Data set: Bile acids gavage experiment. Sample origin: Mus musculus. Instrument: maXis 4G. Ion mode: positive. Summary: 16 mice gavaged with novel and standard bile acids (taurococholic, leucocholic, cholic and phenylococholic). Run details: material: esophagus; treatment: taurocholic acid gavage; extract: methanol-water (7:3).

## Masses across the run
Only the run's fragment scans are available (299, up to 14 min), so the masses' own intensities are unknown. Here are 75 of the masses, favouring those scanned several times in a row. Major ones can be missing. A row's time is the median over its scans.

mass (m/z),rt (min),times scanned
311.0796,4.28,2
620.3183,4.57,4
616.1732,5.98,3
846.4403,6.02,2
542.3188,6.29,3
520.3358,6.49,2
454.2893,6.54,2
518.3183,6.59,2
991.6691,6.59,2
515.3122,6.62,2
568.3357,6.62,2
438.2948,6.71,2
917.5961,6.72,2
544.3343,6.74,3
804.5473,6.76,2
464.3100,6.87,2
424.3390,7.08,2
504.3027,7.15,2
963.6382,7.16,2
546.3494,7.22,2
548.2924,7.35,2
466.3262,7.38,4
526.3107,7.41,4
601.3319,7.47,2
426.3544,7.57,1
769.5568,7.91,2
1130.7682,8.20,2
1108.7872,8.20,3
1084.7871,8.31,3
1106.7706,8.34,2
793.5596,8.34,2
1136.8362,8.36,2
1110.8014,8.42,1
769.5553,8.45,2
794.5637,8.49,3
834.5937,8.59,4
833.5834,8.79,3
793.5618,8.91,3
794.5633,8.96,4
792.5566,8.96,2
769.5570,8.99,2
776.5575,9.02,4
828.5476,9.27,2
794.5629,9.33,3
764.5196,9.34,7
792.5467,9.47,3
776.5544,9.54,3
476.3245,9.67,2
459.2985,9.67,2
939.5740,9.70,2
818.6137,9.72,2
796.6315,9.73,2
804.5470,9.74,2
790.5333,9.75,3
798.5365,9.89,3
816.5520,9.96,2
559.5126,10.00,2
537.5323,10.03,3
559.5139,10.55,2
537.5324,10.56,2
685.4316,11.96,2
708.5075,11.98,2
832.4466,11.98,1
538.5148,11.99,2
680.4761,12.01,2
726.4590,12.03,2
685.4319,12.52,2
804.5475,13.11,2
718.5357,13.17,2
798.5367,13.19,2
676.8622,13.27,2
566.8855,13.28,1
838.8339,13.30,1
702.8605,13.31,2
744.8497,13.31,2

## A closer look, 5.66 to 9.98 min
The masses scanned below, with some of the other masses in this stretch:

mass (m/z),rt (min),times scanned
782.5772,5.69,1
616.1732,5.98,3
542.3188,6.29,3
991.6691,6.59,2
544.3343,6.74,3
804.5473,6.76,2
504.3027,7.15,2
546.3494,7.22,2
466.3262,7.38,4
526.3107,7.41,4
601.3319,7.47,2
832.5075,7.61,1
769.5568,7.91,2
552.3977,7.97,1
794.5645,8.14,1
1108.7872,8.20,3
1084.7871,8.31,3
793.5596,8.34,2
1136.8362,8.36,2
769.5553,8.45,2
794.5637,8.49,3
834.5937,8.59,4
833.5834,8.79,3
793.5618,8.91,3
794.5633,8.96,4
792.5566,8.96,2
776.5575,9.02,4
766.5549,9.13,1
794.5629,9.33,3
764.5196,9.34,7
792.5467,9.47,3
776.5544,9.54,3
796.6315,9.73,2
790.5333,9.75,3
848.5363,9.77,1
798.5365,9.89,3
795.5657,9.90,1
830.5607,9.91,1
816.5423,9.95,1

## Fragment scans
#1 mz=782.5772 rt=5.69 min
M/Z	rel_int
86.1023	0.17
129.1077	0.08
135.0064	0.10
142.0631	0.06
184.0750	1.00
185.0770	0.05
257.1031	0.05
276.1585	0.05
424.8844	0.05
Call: A weak lead: SM 38:6;O3, C43H77N2O7P, [M+NH4]+. Estimated probability 0.56.
Peak formulas, by exact mass: 142.0631 = C3H13NO3P+ | 276.1585 = C16H22NO3+

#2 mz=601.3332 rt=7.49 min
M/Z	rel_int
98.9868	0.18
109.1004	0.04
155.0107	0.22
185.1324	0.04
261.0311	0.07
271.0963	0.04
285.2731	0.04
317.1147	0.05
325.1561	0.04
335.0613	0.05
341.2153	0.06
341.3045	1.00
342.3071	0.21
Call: Probably LPI 18:0, C27H53O12P, as [M+H]+. Estimated probability 0.75.
Peak formulas, by exact mass: 109.1004 = C8H13+ | 155.0107 = C3H8O5P+ | 185.1324 = C14H17+ | 261.0311 = C13H10O4P+ | 317.1147 = C14H22O6P+ | 325.1561 = C17H26O4P+ | 341.2153 = C15H33O8+ | 341.3045 = C21H41O3+

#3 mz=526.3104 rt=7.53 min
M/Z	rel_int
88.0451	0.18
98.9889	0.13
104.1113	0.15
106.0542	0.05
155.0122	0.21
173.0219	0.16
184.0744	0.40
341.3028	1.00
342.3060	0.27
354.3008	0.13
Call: Composition C24H49NO9P+; not identified further.

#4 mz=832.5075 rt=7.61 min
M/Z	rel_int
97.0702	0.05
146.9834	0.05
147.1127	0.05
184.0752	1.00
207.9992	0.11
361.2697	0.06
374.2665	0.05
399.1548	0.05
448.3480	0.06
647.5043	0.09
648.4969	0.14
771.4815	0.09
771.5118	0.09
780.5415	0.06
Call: Ion C46H75NO10P+, likely [M+H]+ of C46H74NO10P; structure open. Estimated probability 0.76. Class: Glycerophospholipids.
Peak formulas, by exact mass: 146.9834 = C4H4O4P+ | 207.9992 = C5H7NO6P+ | 399.1548 = C19H28O7P+

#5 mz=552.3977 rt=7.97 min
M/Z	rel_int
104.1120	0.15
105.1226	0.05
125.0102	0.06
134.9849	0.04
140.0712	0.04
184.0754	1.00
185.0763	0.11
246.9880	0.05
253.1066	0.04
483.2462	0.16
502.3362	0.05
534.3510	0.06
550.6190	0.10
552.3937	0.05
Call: Ion C28H59NO7P+, likely [M+H]+ of C28H58NO7P; structure open. Estimated probability 0.92. Class: Glycerophospholipids. This scan alone may not settle the call.
Peak formulas, by exact mass: 134.9849 = C3H4O4P+ | 140.0712 = C7H10NO2+

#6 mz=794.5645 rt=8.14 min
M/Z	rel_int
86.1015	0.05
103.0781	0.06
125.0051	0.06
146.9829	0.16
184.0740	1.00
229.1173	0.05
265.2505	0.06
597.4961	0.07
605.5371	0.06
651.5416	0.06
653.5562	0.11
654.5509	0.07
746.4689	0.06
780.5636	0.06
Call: Best ion formula, uncertain: C45H81NO8P+.
Peak formulas, by exact mass: 653.5562 = C43H73O4+ loss of C2H8NO4P

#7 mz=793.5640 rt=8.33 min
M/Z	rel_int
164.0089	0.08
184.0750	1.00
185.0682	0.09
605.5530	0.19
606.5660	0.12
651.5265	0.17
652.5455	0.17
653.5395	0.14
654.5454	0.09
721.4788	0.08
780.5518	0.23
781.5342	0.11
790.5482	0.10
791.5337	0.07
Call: Best ion formula, uncertain: C41H82N2O10P+. Estimated probability 0.60.
Peak formulas, by exact mass: 185.0682 = C4H14N2O4P+ | 651.5265 = C38H72N2O4P+ | 652.5455 = C39H75NO4P+ loss of C2H7NO6 | 654.5454 = C35H77NO7P+ loss of C6H5NO3 | 721.4788 = C36H70N2O10P+ loss of C5H12

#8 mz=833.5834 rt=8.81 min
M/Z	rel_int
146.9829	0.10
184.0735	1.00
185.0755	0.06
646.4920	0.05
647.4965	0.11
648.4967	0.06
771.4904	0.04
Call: Probably PC 40:7, C48H82NO8P, as [M+H]+. The selected precursor is its M+1 isotope peak. Estimated probability 0.82.

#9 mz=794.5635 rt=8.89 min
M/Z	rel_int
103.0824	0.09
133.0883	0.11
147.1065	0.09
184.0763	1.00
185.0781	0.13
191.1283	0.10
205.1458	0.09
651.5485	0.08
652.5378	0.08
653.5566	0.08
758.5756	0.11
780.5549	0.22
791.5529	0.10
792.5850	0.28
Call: Ion C45H81NO8P+, likely [M+H]+ of C45H80NO8P; structure open. Estimated probability 0.90. Class: Glycerophospholipids.
Peak formulas, by exact mass: 191.1283 = C9H19O4+ | 651.5485 = C40H76O4P+ loss of C5H5NO4 | 780.5549 = C44H79NO8P+ loss of CH2

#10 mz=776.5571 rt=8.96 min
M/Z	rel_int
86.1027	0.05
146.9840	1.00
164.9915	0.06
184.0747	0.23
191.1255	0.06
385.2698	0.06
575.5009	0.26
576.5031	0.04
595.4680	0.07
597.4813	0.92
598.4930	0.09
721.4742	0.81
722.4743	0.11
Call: Best ion formula, uncertain: C45H79NO7P+. This spectrum alone may not be enough to confirm it. Estimated probability 0.66.
Peak formulas, by exact mass: 146.9840 = C4H4O4P+ | 385.2698 = C18H42O6P+ | 575.5009 = C37H67O4+ | 598.4930 = C35H69NO4P+ loss of C10H10O3

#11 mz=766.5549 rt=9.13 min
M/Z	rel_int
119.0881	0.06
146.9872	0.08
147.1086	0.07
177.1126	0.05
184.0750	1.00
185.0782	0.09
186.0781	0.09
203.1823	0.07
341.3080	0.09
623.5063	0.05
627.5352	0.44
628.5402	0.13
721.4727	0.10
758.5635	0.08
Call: Best ion formula, uncertain: C40H81NO10P+. Estimated probability 0.54. Class: Glycerophospholipids.

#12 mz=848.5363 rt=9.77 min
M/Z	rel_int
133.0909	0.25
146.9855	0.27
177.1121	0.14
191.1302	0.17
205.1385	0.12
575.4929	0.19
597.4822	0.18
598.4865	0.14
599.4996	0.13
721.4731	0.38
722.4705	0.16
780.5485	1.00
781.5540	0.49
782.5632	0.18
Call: Best ion formula, uncertain: C45H80NNaO10P+. Another ion of the same compound would help confirm this. Estimated probability 0.52.
Peak formulas, by exact mass: 146.9855 = C4H4O4P+ | 191.1302 = C12H17NO+• | 598.4865 = C38H64NO4+ | 722.4705 = C38H70NNaO8P+ loss of C7H10O2

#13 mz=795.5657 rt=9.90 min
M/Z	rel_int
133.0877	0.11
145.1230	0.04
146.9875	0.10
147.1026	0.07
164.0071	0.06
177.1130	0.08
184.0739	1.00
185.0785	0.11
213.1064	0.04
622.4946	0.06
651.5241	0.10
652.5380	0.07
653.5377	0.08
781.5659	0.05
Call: Best ion formula, uncertain: C45H81NO8P+.

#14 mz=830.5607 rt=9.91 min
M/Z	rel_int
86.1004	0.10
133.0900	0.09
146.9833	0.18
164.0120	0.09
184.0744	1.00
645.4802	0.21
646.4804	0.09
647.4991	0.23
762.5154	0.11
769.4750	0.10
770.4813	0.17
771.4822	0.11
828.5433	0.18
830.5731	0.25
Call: Ion C48H81NO8P+, likely [M+H-H2O]+ of C48H82NO9P; structure open. Estimated probability 0.76.
Peak formulas, by exact mass: 146.9833 = C4H4O4P+ | 164.0120 = C4H7NO4P+ | 645.4802 = C42H63NO4+• | 762.5154 = C44H75O8P+• | 830.5731 = C48H81NO8P+ (precursor)

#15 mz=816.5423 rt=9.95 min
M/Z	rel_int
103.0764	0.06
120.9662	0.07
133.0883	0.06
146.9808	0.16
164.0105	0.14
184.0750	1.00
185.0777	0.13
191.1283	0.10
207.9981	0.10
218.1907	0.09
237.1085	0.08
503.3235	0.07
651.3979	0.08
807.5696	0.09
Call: Best ion formula, uncertain: C47H79NO8P+.
Peak formulas, by exact mass: 103.0764 = C5H11O2+ | 164.0105 = C4H7NO4P+ | 191.1283 = C9H19O4+ | 218.1907 = C15H24N+ | 651.3979 = C36H60O8P+ loss of C11H19N

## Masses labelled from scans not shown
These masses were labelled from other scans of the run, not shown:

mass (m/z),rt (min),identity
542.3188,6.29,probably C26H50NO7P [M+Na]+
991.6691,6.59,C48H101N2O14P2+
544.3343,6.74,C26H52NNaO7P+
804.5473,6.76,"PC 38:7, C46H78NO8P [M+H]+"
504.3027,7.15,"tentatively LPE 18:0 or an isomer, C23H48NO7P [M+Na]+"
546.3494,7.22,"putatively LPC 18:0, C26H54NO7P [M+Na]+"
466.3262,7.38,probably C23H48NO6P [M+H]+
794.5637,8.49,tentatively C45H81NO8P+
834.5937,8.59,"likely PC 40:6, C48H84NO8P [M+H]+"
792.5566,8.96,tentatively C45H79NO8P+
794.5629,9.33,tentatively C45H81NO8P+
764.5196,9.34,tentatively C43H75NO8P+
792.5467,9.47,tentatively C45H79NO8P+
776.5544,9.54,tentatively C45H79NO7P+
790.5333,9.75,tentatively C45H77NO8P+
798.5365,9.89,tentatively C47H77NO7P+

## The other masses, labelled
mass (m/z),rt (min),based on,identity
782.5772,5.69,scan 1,"tentatively SM 38:6;O3, C43H77N2O7P [M+NH4]+"
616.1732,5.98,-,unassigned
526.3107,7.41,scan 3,probably C24H49NO9P+
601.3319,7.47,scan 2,"likely LPI 18:0, C27H53O12P [M+H]+"
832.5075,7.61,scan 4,probably C46H74NO10P [M+H]+
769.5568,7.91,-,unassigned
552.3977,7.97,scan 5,probably C28H58NO7P [M+H]+
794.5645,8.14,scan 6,tentatively C45H81NO8P+
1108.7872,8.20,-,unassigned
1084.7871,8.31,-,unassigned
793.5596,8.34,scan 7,tentatively C41H82N2O10P+
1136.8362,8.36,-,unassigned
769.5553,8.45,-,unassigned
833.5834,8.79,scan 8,perhaps an isotope peak of C48H83NO8P+
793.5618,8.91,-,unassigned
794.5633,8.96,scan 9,probably C45H80NO8P [M+H]+
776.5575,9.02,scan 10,tentatively C45H79NO7P+
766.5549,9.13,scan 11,tentatively C40H81NO10P+
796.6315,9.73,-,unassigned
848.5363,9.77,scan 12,tentatively C45H80NNaO10P+
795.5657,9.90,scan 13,perhaps an isotope peak of C45H81NO8P+
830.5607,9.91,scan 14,probably C48H82NO9P [M+H-H2O]+
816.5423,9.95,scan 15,tentatively C47H79NO8P+